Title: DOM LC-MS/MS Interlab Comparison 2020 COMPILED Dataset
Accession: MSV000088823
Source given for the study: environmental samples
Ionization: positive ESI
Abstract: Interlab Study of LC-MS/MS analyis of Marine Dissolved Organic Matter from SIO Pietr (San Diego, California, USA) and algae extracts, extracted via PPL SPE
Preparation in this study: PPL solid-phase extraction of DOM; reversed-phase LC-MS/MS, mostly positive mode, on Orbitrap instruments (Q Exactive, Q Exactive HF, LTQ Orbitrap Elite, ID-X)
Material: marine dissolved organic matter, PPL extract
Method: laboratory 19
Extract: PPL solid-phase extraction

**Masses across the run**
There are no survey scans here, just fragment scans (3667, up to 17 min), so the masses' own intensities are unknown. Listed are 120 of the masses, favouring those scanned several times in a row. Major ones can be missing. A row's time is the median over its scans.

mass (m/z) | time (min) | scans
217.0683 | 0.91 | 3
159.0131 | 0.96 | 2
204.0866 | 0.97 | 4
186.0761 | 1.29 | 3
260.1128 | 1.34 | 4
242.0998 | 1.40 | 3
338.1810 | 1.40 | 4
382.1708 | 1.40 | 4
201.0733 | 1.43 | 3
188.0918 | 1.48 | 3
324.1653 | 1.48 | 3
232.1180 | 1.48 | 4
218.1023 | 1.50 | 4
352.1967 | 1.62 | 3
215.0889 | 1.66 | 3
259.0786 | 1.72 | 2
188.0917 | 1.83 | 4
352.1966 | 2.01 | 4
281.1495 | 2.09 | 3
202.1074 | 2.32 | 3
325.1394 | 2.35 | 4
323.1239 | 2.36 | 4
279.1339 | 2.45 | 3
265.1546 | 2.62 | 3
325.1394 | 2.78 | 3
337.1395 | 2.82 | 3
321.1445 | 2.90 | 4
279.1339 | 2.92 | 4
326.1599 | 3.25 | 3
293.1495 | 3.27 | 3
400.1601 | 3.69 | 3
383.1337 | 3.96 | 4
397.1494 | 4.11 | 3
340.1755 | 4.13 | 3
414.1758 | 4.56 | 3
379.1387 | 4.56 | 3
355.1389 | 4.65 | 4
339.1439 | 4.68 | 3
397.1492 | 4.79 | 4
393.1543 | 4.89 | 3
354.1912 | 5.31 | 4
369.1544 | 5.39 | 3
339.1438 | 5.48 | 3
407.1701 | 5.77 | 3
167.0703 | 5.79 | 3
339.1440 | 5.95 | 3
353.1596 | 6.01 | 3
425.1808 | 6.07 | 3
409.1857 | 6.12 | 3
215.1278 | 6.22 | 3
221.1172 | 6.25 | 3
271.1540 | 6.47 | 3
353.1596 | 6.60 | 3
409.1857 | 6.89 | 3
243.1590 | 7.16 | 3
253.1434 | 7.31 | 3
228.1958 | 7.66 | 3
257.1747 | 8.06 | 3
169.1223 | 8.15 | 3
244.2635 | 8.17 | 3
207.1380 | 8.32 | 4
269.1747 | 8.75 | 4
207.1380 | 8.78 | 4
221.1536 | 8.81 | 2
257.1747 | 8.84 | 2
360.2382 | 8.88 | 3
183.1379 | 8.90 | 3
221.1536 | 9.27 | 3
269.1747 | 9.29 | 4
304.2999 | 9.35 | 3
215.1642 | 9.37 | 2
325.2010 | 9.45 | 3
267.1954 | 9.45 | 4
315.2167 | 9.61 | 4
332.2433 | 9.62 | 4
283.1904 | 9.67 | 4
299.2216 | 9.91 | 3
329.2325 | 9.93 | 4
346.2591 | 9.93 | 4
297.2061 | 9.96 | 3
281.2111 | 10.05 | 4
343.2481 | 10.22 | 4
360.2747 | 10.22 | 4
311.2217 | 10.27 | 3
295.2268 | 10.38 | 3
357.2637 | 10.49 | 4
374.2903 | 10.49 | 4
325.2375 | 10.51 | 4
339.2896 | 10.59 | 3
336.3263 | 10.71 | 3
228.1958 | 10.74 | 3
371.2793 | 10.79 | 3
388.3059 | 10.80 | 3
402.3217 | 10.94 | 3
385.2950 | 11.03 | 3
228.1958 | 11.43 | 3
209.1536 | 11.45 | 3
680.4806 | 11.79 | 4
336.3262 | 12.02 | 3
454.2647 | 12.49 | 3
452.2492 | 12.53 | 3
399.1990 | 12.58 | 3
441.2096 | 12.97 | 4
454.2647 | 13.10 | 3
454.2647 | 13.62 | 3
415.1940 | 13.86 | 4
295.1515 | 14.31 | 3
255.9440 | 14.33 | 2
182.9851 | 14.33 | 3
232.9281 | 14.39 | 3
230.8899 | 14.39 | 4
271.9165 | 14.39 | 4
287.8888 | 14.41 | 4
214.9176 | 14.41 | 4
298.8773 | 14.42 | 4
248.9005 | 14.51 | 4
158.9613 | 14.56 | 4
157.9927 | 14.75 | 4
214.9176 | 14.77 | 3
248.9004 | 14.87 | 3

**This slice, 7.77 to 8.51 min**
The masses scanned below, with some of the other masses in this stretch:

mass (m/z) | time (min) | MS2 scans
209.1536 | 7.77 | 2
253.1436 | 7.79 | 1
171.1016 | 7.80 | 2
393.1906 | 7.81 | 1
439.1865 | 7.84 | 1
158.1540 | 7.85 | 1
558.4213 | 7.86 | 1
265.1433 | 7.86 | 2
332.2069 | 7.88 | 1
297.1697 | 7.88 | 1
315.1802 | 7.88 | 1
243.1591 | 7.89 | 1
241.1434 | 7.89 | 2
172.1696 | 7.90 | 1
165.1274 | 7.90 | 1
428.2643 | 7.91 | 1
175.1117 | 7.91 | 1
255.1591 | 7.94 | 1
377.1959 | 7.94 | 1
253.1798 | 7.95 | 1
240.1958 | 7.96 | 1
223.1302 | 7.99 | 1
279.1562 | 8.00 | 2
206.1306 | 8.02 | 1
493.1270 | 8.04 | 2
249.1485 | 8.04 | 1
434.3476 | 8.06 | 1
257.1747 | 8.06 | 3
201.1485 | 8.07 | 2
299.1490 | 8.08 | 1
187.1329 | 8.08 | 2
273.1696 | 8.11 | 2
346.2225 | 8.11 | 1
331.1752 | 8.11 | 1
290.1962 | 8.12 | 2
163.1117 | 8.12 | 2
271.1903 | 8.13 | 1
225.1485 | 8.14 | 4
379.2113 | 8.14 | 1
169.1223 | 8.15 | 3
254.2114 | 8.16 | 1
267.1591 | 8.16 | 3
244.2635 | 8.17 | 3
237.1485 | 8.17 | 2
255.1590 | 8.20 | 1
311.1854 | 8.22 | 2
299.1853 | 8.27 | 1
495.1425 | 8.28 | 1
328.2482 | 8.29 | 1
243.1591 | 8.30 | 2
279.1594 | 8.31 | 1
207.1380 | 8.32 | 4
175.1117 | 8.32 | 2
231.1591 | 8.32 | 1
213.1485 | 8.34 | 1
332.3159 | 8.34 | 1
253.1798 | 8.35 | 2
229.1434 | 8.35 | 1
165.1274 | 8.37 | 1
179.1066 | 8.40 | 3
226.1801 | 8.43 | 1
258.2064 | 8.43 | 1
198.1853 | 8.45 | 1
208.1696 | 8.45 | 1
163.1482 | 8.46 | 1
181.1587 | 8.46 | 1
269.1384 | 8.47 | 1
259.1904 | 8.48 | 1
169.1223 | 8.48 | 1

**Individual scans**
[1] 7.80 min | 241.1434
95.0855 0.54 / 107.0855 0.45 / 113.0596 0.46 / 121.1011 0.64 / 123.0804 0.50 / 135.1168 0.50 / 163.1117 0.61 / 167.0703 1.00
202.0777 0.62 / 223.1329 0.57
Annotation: Likely formula C13H20O4 ([M+H]+, ion C13H21O4+).
Annotated peaks: 223.1329 = C13H19O3+ loss of H2O; 167.0703 = C9H11O3+ loss of C4H10O; 163.1117 = C11H15O+ loss of C2H6O3; 135.1168 = C10H15+; 113.0596 = C6H9O2+; 107.0855 = C8H11+; 95.0855 = C7H11+

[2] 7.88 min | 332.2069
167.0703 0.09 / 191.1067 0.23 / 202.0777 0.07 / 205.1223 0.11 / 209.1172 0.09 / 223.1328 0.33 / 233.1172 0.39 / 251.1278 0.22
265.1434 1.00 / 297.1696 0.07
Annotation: Likely formula C16H26O6 ([M+NH4]+, ion C16H30NO6+).
Annotated peaks: 297.1696 = C16H25O5+ loss of H2O + NH3; 265.1434 = C15H21O4+; 251.1278 = C14H19O4+; 233.1172 = C14H17O3+; 223.1328 = C13H19O3+; 205.1223 = C13H17O2+; 167.0703 = C9H11O3+

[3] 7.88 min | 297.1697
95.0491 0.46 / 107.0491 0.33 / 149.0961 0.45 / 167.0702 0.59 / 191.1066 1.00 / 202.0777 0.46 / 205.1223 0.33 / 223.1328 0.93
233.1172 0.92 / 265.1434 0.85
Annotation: Appears at about the same time as scan 2, and together they fit one molecule, C16H26O6, as [M+NH4]+ there and [M+H-H2O]+ here. That would make the ion C16H25O5+.
Annotated peaks: 265.1434 = C15H21O4+ loss of CH4O; 233.1172 = C14H17O3+; 223.1328 = C13H19O3+ loss of C3H6O2; 205.1223 = C13H17O2+ loss of C3H8O3; 191.1066 = C12H15O2+; 167.0702 = C9H11O3+; 149.0961 = C10H13O+; 107.0491 = C7H7O+; 95.0491 = C6H7O+

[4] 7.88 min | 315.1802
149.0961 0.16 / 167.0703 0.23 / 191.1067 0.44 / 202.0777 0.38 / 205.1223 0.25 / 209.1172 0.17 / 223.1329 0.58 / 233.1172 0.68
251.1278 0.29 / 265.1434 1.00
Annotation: Appears at about the same time as scan 2, and the two masses fit one molecule, C16H26O6, as [M+NH4]+ there and [M+H]+ here. That would make the ion C16H27O6+.
Annotated peaks: 265.1434 = C15H21O4+; 251.1278 = C14H19O4+; 233.1172 = C14H17O3+; 223.1329 = C13H19O3+ loss of C3H8O3; 209.1172 = C12H17O3+; 205.1223 = C13H17O2+; 167.0703 = C9H11O3+; 149.0961 = C10H13O+

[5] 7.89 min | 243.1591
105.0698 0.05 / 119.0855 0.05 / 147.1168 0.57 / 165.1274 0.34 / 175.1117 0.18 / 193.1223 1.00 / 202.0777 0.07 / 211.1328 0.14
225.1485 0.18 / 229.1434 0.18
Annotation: Ion formula C13H23O4+; adduct and structure open.
Annotated peaks: 229.1434 = C12H21O4+ loss of CH2; 225.1485 = C13H21O3+ loss of H2O; 211.1328 = C12H19O3+ loss of CH4O; 193.1223 = C12H17O2+; 175.1117 = C12H15O+; 165.1274 = C11H17O+ loss of C2H6O3; 147.1168 = C11H15+; 119.0855 = C9H11+; 105.0698 = C8H9+

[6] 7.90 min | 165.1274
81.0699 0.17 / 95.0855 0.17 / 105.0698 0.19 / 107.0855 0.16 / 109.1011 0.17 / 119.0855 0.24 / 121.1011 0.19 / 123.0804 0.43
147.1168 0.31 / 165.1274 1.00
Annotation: Ion formula C11H17O+; adduct and structure open. Class: Organooxygen compounds.
Annotated peaks: 165.1274 = precursor; 147.1168 = C11H15+ loss of H2O; 119.0855 = C9H11+ loss of C2H6O; 109.1011 = C8H13+ loss of C3H4O; 107.0855 = C8H11+ loss of C3H6O; 105.0698 = C8H9+ loss of C3H8O; 95.0855 = C7H11+ loss of C4H6O; 81.0699 = C6H9+ loss of C5H8O

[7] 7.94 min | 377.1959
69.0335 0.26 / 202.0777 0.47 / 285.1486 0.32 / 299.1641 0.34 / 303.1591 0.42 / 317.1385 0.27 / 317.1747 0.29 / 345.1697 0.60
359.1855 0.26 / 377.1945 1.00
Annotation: Ion formula C21H29O6+; adduct and structure open.
Annotated peaks: 377.1945 = precursor; 359.1855 = C21H27O5+ loss of H2O; 345.1697 = C20H25O5+ loss of CH4O; 317.1747 = C19H25O4+ loss of C2H4O2; 317.1385 = C18H21O5+ loss of C3H8O; 303.1591 = C18H23O4+ loss of C3H6O2; 299.1641 = C19H23O3+ loss of C2H6O3; 285.1486 = C18H21O3+ loss of C3H8O3; 69.0335 = C4H5O+

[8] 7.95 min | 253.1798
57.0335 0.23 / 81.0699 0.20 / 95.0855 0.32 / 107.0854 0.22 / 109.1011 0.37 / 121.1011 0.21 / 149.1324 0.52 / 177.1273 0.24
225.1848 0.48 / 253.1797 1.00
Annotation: Ion formula C15H25O3+; adduct and structure open.
Annotated peaks: 253.1797 = precursor; 225.1848 = C14H25O2+ loss of CO; 177.1273 = C12H17O+ loss of C3H8O2; 149.1324 = C11H17+; 109.1011 = C8H13+; 107.0854 = C8H11+; 95.0855 = C7H11+; 81.0699 = C6H9+; 57.0335 = C3H5O+

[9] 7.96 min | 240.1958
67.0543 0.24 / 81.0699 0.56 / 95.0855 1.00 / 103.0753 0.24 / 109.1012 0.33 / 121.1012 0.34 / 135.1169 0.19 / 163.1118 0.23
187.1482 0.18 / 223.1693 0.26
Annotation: Ion formula C14H26NO2+; adduct and structure open.
Annotated peaks: 223.1693 = C14H23O2+ loss of NH3; 187.1482 = C14H19+ loss of 2 H2O + NH3; 163.1118 = C11H15O+; 135.1169 = C10H15+; 109.1012 = C8H13+; 103.0753 = C5H11O2+; 95.0855 = C7H11+; 81.0699 = C6H9+; 67.0543 = C5H7+

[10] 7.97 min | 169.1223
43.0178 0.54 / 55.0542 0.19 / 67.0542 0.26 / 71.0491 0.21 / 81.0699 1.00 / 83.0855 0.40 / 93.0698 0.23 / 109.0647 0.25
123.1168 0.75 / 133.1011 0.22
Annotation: Ion formula C10H17O2+; adduct and structure open.
Annotated peaks: 133.1011 = C10H13+ loss of 2 H2O; 123.1168 = C9H15+ loss of CH2O2; 109.0647 = C7H9O+ loss of C3H8O; 93.0698 = C7H9+ loss of C3H8O2; 83.0855 = C6H11+ loss of C4H6O2; 81.0699 = C6H9+ loss of C4H8O2; 71.0491 = C4H7O+ loss of C6H10O; 67.0542 = C5H7+; 55.0542 = C4H7+; 43.0178 = C2H3O+

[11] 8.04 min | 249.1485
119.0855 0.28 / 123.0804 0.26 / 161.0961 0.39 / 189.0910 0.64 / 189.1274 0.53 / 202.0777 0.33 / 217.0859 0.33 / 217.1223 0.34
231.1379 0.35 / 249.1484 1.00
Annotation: Ion formula C15H21O3+; adduct and structure open.
Annotated peaks: 249.1484 = precursor; 231.1379 = C15H19O2+ loss of H2O; 217.1223 = C14H17O2+ loss of CH4O; 189.1274 = C13H17O+ loss of C2H4O2; 189.0910 = C12H13O2+ loss of C3H8O; 161.0961 = C11H13O+ loss of C4H8O2; 119.0855 = C9H11+

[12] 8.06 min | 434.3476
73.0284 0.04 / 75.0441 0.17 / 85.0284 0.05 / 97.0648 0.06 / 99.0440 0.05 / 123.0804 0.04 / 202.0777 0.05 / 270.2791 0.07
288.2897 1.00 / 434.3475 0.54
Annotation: Ion formula C23H48NO6+; adduct and structure open.
Annotated peaks: 434.3475 = precursor; 288.2897 = C17H38NO2+; 270.2791 = C17H36NO+; 99.0440 = C5H7O2+; 97.0648 = C6H9O+; 85.0284 = C4H5O2+; 75.0441 = C3H7O2+

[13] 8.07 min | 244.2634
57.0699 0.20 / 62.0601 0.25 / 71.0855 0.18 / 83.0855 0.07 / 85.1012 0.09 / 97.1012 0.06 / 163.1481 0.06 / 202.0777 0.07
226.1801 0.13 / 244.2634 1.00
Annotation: Likely formula C15H33NO ([M+H]+, ion C15H34NO+).
Annotated peaks: 244.2634 = precursor; 97.1012 = C7H13+; 85.1012 = C6H13+; 83.0855 = C6H11+; 71.0855 = C5H11+; 62.0601 = C2H8NO+; 57.0699 = C4H9+
Structure candidates for C15H33NO [M+H]+, most likely first: 2-(tridecan-2-ylamino)ethanol, CCCCCCCCCCCC(C)NCCO 15%; none of these 85%

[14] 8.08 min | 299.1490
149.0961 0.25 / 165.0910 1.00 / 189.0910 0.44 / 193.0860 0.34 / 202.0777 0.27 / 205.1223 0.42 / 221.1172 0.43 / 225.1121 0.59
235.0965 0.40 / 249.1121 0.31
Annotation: Likely formula C15H22O6 ([M+H]+, ion C15H23O6+).
Annotated peaks: 249.1121 = C14H17O4+; 235.0965 = C13H15O4+; 225.1121 = C12H17O4+ loss of C3H6O2; 221.1172 = C13H17O3+ loss of C2H6O3; 205.1223 = C13H17O2+ loss of C2H6O4; 193.0860 = C11H13O3+; 189.0910 = C12H13O2+; 165.0910 = C10H13O2+; 149.0961 = C10H13O+

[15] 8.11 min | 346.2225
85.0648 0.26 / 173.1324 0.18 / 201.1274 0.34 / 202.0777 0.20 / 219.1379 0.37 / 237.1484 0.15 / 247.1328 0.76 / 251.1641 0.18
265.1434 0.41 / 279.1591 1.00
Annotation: Likely formula C17H28O6 ([M+NH4]+, ion C17H32NO6+).
Annotated peaks: 279.1591 = C16H23O4+; 265.1434 = C15H21O4+; 251.1641 = C15H23O3+; 247.1328 = C15H19O3+; 237.1484 = C14H21O3+; 219.1379 = C14H19O2+; 201.1274 = C14H17O+; 173.1324 = C13H17+; 85.0648 = C5H9O+

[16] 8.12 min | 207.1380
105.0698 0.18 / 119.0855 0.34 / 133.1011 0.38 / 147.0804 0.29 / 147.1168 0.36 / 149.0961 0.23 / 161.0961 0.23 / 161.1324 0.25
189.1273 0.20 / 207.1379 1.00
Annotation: Ion formula C13H19O2+; adduct and structure open.
Annotated peaks: 207.1379 = precursor; 189.1273 = C13H17O+ loss of H2O; 161.1324 = C12H17+ loss of CH2O2; 161.0961 = C11H13O+ loss of C2H6O; 149.0961 = C10H13O+ loss of C3H6O; 147.1168 = C11H15+ loss of C2H4O2; 147.0804 = C10H11O+ loss of C3H8O; 133.1011 = C10H13+ loss of C3H6O2; 119.0855 = C9H11+ loss of C4H8O2; 105.0698 = C8H9+

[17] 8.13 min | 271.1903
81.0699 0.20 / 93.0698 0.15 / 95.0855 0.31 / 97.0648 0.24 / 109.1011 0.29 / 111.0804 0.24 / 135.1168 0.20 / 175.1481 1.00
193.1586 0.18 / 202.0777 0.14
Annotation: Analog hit: 5-hydroxyculmorin | CC1(C)C(O)CCC2(C)C3C(O)CC2(C)C(O)C31 | [M+H-H2O]+ | delta +34.0055 | +H2O2. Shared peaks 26, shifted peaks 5. That gives C15H27O4+. The scaffold is a hypothesis.
Annotated peaks: 175.1481 = C13H19+; 135.1168 = C10H15+; 111.0804 = C7H11O+; 109.1011 = C8H13+; 97.0648 = C6H9O+; 95.0855 = C7H11+; 93.0698 = C7H9+; 81.0699 = C6H9+

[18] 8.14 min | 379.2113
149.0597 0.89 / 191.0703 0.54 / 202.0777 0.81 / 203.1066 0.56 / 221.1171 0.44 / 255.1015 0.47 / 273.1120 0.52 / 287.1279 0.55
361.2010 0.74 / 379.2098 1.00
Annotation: Likely formula C21H30O6 ([M+H]+, ion C21H31O6+).
Annotated peaks: 379.2098 = precursor; 361.2010 = C21H29O5+ loss of H2O; 221.1171 = C13H17O3+; 203.1066 = C13H15O2+; 191.0703 = C11H11O3+; 149.0597 = C9H9O2+

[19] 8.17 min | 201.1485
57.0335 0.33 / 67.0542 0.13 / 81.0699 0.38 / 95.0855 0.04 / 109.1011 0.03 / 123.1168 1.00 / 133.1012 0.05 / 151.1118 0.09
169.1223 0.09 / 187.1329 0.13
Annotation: Likely formula C11H20O3 ([M+H]+, ion C11H21O3+).
Annotated peaks: 187.1329 = C10H19O3+ loss of CH2; 169.1223 = C10H17O2+ loss of CH4O; 151.1118 = C10H15O+; 133.1012 = C10H13+; 123.1168 = C9H15+ loss of C2H6O3; 81.0699 = C6H9+; 67.0542 = C5H7+; 57.0335 = C3H5O+

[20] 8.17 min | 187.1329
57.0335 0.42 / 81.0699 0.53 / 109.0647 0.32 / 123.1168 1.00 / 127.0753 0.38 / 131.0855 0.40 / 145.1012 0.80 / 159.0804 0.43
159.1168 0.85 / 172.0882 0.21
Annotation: Likely formula C10H18O3 ([M+H]+, ion C10H19O3+).
Annotated peaks: 127.0753 = C7H11O2+ loss of C3H8O; 123.1168 = C9H15+ loss of CH2O2 + H2O; 109.0647 = C7H9O+; 81.0699 = C6H9+; 57.0335 = C3H5O+

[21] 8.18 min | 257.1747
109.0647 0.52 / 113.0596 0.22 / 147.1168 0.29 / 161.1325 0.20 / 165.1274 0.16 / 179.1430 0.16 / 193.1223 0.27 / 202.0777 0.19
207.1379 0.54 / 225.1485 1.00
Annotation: Ion formula C14H25O4+; adduct and structure open.
Annotated peaks: 225.1485 = C13H21O3+ loss of CH4O; 207.1379 = C13H19O2+; 193.1223 = C12H17O2+; 179.1430 = C12H19O+ loss of C2H6O3; 165.1274 = C11H17O+ loss of C3H8O3; 161.1325 = C12H17+; 147.1168 = C11H15+; 113.0596 = C6H9O2+; 109.0647 = C7H9O+

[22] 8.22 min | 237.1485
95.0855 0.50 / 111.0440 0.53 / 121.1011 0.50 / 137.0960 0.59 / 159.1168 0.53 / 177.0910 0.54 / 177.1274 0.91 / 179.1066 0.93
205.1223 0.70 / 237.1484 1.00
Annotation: Level 3: related to the [M+H-2H2O]+ ion of Dihydroartemisinin, CC1CCC2C(C)C(O)OC3OC4(C)CCC1C32OO4, with -C (-12.0000 Da). (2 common, 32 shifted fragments) That gives C14H21O3+. Treat the relationship as a lead only.
Annotated peaks: 237.1484 = precursor; 179.1066 = C11H15O2+ loss of C3H6O; 177.1274 = C12H17O+ loss of C2H4O2; 159.1168 = C12H15+ loss of C2H6O3; 137.0960 = C9H13O+; 95.0855 = C7H11+

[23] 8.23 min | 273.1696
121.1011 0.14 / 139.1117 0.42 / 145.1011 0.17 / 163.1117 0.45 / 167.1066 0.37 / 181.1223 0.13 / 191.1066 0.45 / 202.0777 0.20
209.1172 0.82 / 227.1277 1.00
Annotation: Likely formula C14H24O5 ([M+H]+, ion C14H25O5+).
Annotated peaks: 227.1277 = C12H19O4+ loss of C2H6O; 209.1172 = C12H17O3+; 191.1066 = C12H15O2+; 181.1223 = C11H17O2+ loss of C3H8O3; 167.1066 = C10H15O2+; 163.1117 = C11H15O+; 145.1011 = C11H13+; 139.1117 = C9H15O+

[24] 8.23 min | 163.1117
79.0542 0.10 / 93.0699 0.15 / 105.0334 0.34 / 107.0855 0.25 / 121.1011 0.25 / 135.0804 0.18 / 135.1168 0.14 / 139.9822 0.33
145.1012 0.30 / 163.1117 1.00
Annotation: Ion formula C11H15O+; adduct and structure open.
Annotated peaks: 163.1117 = precursor; 145.1012 = C11H13+ loss of H2O; 135.1168 = C10H15+ loss of CO; 135.0804 = C9H11O+ loss of C2H4; 107.0855 = C8H11+ loss of C3H4O; 105.0334 = C7H5O+ loss of C4H10; 93.0699 = C7H9+ loss of C4H6O; 79.0542 = C6H7+ loss of C5H8O

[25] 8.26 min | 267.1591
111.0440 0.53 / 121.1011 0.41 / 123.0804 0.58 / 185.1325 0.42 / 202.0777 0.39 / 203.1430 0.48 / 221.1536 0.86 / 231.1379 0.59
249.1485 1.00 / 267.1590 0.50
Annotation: Ion formula C15H23O4+; adduct and structure open.
Annotated peaks: 267.1590 = precursor; 249.1485 = C15H21O3+ loss of H2O; 231.1379 = C15H19O2+ loss of 2 H2O; 221.1536 = C14H21O2+ loss of CH2O2; 203.1430 = C14H19O+ loss of CH2O2 + H2O; 185.1325 = C14H17+; 111.0440 = C6H7O2+
Structure candidates, most likely first: Dihydroartemisinin, CC1CCC2C(C)C(O)OC3OC4(C)CCC1C32OO4 as [M+H-H2O]+ 10%; CC1=COC2OC3(C)CCC4C(C)CCC1C24OO3 as [M+H]+ 6%; Deoxyartemisinin, CC1CCC2C(C)C(=O)OC3OC4(C)CCC1C32O4 as [M+H]+ 5%; none of these 79%

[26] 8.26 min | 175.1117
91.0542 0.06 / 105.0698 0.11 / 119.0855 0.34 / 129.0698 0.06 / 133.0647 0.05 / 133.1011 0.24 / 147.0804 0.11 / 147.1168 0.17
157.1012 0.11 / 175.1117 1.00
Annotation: Ion formula C12H15O+; adduct and structure open.
Annotated peaks: 175.1117 = precursor; 157.1012 = C12H13+ loss of H2O; 147.1168 = C11H15+ loss of CO; 147.0804 = C10H11O+ loss of C2H4; 133.1011 = C10H13+ loss of C2H2O; 133.0647 = C9H9O+ loss of C3H6; 129.0698 = C10H9+ loss of C2H6O; 119.0855 = C9H11+ loss of C3H4O; 105.0698 = C8H9+ loss of C4H6O; 91.0542 = C7H7+ loss of C5H8O

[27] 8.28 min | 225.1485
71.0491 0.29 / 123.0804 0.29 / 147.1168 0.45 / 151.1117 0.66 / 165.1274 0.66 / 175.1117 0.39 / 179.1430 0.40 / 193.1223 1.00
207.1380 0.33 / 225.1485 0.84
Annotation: Ion formula C13H21O3+; adduct and structure open.
Annotated peaks: 225.1485 = precursor; 207.1380 = C13H19O2+ loss of H2O; 193.1223 = C12H17O2+ loss of CH4O; 179.1430 = C12H19O+ loss of CH2O2; 175.1117 = C12H15O+; 165.1274 = C11H17O+ loss of C2H4O2; 151.1117 = C10H15O+ loss of C3H6O2; 147.1168 = C11H15+ loss of C2H6O3; 71.0491 = C4H7O+

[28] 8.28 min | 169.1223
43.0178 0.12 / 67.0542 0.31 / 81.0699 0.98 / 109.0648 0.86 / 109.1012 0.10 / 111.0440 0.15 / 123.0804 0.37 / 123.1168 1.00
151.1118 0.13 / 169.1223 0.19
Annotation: Elutes with scan 20, and together they fit one molecule, C10H18O3, as [M+H]+ there and [M+H-H2O]+ here. That would make the ion C10H17O2+.
Annotated peaks: 169.1223 = precursor; 151.1118 = C10H15O+ loss of H2O; 123.1168 = C9H15+ loss of CH2O2; 111.0440 = C6H7O2+ loss of C4H10; 109.1012 = C8H13+ loss of C2H4O2; 109.0648 = C7H9O+ loss of C3H8O; 81.0699 = C6H9+ loss of C4H8O2; 67.0542 = C5H7+; 43.0178 = C2H3O+

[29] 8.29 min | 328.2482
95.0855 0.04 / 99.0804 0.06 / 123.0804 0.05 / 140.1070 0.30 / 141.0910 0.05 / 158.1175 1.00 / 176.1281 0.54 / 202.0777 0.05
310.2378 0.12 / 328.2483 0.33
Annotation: Level 3: C18H33NO4 | [M+H]+ | CC(C)CC1NC(=O)CCCCCCCC(C)OC(=O)CC1O or isomer.
Annotated peaks: 328.2483 = precursor; 310.2378 = C18H32NO3+ loss of H2O; 176.1281 = C8H18NO3+; 158.1175 = C8H16NO2+; 140.1070 = C8H14NO+

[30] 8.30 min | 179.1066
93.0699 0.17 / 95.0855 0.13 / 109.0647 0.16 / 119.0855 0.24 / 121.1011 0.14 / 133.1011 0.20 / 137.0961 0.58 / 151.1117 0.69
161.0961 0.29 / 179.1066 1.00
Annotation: Ion formula C11H15O2+; adduct and structure open.
Annotated peaks: 179.1066 = precursor; 161.0961 = C11H13O+ loss of H2O; 151.1117 = C10H15O+ loss of CO; 137.0961 = C9H13O+ loss of C2H2O; 133.1011 = C10H13+ loss of CH2O2; 119.0855 = C9H11+ loss of C2H4O2; 109.0647 = C7H9O+ loss of C4H6O; 95.0855 = C7H11+ loss of C4H4O2; 93.0699 = C7H9+ loss of C4H6O2

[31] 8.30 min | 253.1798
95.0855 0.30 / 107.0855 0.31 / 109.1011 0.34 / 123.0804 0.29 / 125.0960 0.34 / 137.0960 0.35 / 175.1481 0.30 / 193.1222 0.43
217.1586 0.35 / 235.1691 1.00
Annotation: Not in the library, but it fragments like parthenolide (C=C1C(=O)OC2C1CCC(C)=CCCC1(C)OC21) offset by +4.0313 = +H4. 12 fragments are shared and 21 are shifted. Formula C15H24O3, [M+H]+. Treat the relationship as a lead only.
Annotated peaks: 235.1691 = C15H23O2+ loss of H2O; 217.1586 = C15H21O+ loss of 2 H2O; 193.1222 = C12H17O2+ loss of C3H8O; 175.1481 = C13H19+ loss of C2H6O3; 137.0960 = C9H13O+; 125.0960 = C8H13O+; 109.1011 = C8H13+; 107.0855 = C8H11+; 95.0855 = C7H11+

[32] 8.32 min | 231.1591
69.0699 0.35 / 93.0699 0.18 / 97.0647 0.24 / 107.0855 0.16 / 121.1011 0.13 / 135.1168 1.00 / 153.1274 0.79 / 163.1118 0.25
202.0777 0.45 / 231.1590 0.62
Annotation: [M+H]+ of C12H22O4; a weak lead is 11-methoxy-11-oxoundecanoic acid, COC(=O)CCCCCCCCCC(=O)O or something close to it.
Annotated peaks: 231.1590 = precursor; 163.1118 = C11H15O+; 153.1274 = C10H17O+ loss of C2H6O3; 135.1168 = C10H15+; 107.0855 = C8H11+; 97.0647 = C6H9O+; 93.0699 = C7H9+; 69.0699 = C5H9+
Structure candidates for C12H22O4 [M+H]+, most likely first: 11-methoxy-11-oxoundecanoic acid, COC(=O)CCCCCCCCCC(=O)O 11%; Dodecanedioic acid, O=C(O)CCCCCCCCCCC(=O)O 11%; none of these 78%

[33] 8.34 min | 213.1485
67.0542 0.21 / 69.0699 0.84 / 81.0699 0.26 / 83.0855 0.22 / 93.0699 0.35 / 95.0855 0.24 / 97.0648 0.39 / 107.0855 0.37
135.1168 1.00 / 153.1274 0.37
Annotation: Appears at about the same time as scan 32, and the two masses fit one molecule, C12H22O4, as [M+H]+ there and [M+H-H2O]+ here. That would make the ion C12H21O3+.
Annotated peaks: 153.1274 = C10H17O+ loss of C2H4O2; 135.1168 = C10H15+ loss of C2H6O3; 107.0855 = C8H11+; 97.0648 = C6H9O+; 95.0855 = C7H11+; 93.0699 = C7H9+; 83.0855 = C6H11+; 81.0699 = C6H9+; 69.0699 = C5H9+; 67.0542 = C5H7+

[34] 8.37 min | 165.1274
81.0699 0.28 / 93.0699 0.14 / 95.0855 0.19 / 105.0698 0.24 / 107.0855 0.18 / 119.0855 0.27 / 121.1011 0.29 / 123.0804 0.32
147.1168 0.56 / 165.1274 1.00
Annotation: Ion formula C11H17O+; adduct and structure open. Class: Organooxygen compounds.
Annotated peaks: 165.1274 = precursor; 147.1168 = C11H15+ loss of H2O; 119.0855 = C9H11+ loss of C2H6O; 107.0855 = C8H11+ loss of C3H6O; 105.0698 = C8H9+ loss of C3H8O; 95.0855 = C7H11+ loss of C4H6O; 93.0699 = C7H9+ loss of C4H8O; 81.0699 = C6H9+ loss of C5H8O

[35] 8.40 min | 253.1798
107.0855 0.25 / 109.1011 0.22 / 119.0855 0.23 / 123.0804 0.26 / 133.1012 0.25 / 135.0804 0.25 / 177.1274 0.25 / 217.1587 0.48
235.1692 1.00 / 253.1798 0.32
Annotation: Ion formula C15H25O3+; adduct and structure open.
Annotated peaks: 253.1798 = precursor; 235.1692 = C15H23O2+ loss of H2O; 217.1587 = C15H21O+ loss of 2 H2O; 177.1274 = C12H17O+ loss of C3H8O2; 135.0804 = C9H11O+; 133.1012 = C10H13+; 119.0855 = C9H11+; 109.1011 = C8H13+; 107.0855 = C8H11+

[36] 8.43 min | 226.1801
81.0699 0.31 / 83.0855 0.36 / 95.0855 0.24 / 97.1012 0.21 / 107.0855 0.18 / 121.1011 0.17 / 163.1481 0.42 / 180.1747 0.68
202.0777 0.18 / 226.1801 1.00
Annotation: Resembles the [M+H-H2O]+ spectrum of FA 13:1;O2 (m/z 227.1642); the precursor differs by +HN -O. 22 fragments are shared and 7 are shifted. That gives C13H24NO2+. The formula is firmer than the structure.
Annotated peaks: 226.1801 = precursor; 180.1747 = C12H22N+ loss of CH2O2; 163.1481 = C12H19+ loss of CH5NO2; 107.0855 = C8H11+; 97.1012 = C7H13+; 95.0855 = C7H11+; 83.0855 = C6H11+; 81.0699 = C6H9+

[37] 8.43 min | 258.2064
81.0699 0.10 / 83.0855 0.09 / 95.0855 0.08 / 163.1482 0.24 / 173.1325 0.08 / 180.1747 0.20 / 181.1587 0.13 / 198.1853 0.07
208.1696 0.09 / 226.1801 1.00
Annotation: Ion formula C14H28NO3+; adduct and structure open. Class: Fatty Acyls.
Annotated peaks: 226.1801 = C13H24NO2+ loss of CH4O; 208.1696 = C13H22NO+; 198.1853 = C12H24NO+ loss of C2H4O2; 181.1587 = C12H21O+ loss of C2H7NO2; 180.1747 = C12H22N+ loss of C2H6O3; 173.1325 = C13H17+; 163.1482 = C12H19+; 95.0855 = C7H11+; 83.0855 = C6H11+; 81.0699 = C6H9+

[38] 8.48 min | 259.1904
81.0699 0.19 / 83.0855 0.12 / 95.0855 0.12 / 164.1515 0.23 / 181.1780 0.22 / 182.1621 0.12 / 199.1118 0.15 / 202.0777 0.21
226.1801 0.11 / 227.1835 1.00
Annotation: Best ion formula, uncertain: C14H27O4+.

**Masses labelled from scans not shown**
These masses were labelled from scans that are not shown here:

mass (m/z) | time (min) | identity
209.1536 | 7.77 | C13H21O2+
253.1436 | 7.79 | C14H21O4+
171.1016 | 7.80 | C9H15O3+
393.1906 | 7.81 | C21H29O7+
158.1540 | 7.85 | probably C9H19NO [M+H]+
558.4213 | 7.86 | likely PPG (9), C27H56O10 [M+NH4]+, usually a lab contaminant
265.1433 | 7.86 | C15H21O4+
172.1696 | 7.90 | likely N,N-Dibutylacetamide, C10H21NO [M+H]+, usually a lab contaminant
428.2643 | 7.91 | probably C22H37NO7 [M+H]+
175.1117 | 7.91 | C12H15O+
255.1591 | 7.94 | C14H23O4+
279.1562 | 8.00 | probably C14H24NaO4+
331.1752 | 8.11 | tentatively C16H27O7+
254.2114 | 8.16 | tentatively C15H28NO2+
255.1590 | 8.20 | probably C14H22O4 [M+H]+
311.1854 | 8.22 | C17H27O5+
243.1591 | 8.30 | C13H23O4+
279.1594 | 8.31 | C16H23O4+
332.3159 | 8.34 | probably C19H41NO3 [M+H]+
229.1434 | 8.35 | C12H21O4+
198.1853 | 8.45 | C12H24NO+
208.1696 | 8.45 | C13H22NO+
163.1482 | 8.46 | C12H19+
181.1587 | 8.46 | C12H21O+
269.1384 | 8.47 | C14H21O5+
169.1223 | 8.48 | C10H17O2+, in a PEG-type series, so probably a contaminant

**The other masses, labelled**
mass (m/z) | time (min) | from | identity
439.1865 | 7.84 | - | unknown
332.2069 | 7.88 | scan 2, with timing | probably [M+NH4]+ of the molecule that gives 315.1802 (C16H26O6)
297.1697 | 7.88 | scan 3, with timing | probably [M+H-H2O]+ of the molecule that gives 315.1802 (C16H26O6)
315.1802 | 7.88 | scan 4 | probably C16H26O6 [M+H]+
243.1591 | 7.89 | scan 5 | C13H23O4+
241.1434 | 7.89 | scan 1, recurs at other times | probably C13H20O4 [M+H]+ (perhaps background, or a peak's tail)
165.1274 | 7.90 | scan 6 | C11H17O+
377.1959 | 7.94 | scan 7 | C21H29O6+
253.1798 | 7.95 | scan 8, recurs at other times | C15H25O3+ (perhaps background, or a peak's tail)
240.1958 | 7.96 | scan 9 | C14H26NO2+
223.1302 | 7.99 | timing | probably [M+Na]+ of the molecule that gives 201.1485 (C11H20O3)
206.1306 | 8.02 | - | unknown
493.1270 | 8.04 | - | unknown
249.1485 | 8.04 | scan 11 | C15H21O3+
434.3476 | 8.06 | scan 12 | C23H48NO6+
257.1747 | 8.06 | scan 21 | C14H25O4+, in a PEG-type series, so probably a contaminant
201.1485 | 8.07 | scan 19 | probably C11H20O3 [M+H]+
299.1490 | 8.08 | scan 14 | probably C15H22O6 [M+H]+
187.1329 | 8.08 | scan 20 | probably C10H18O3 [M+H]+
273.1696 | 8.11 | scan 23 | probably C14H24O5 [M+H]+
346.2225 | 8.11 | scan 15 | probably C17H28O6 [M+NH4]+
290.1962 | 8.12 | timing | probably [M+NH4]+ of the molecule that gives 273.1696 (C14H24O5)
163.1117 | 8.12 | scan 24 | C11H15O+
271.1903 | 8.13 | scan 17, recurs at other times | C15H27O4+ (perhaps background, or a peak's tail)
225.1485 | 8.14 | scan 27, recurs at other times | C13H21O3+ (perhaps background, or a peak's tail)
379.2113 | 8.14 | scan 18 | probably C21H30O6 [M+H]+
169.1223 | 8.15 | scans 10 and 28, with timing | probably [M+H-H2O]+ of the molecule that gives 187.1329 (C10H18O3)
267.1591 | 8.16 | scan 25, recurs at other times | C15H23O4+ (perhaps background, or a peak's tail)
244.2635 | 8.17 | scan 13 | probably C15H33NO [M+H]+
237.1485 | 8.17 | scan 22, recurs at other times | C14H21O3+ (perhaps background, or a peak's tail)
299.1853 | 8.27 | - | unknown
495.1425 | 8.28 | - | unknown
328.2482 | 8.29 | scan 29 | tentatively CC(C)CC1NC(=O)CCCCCCCC(C)OC(=O)CC1O or an isomer, C18H33NO4 [M+H]+
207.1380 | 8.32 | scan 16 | C13H19O2+
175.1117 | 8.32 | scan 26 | C12H15O+
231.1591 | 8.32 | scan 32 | tentatively 11-methoxy-11-oxoundecanoic acid or an isomer, C12H22O4 [M+H]+
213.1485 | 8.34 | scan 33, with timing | probably [M+H-H2O]+ of the molecule that gives 231.1591 (tentatively 11-methoxy-11-oxoundecanoic acid or an isomer)
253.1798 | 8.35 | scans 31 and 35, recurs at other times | probably C15H24O3 [M+H]+ (perhaps background, or a peak's tail)
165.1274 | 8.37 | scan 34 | C11H17O+
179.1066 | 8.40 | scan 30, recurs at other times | C11H15O2+ (perhaps background, or a peak's tail)
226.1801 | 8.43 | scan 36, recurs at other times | C13H24NO2+ (perhaps background, or a peak's tail)
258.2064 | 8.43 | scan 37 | C14H28NO3+
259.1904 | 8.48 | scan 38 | tentatively C14H27O4+

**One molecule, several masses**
- At 7.88 min, 3 masses probably come from one molecule, C16H26O6: 315.1802 [M+H]+, 332.2069 [M+NH4]+ and 297.1697 [M+H-H2O]+.
- At 8.07 min, 2 masses probably come from one molecule, C11H20O3: 201.1485 [M+H]+ and 223.1302 [M+Na]+.
- At 8.08 min, 2 masses probably come from one molecule, C10H18O3: 187.1329 [M+H]+ and 169.1223 [M+H-H2O]+.
- At 8.11 min, 2 masses probably come from one molecule, C14H24O5: 273.1696 [M+H]+ and 290.1962 [M+NH4]+.
- At 8.32 min, 2 masses probably come from one molecule, tentatively 11-methoxy-11-oxoundecanoic acid or an isomer (C12H22O4): 231.1591 [M+H]+ and 213.1485 [M+H-H2O]+.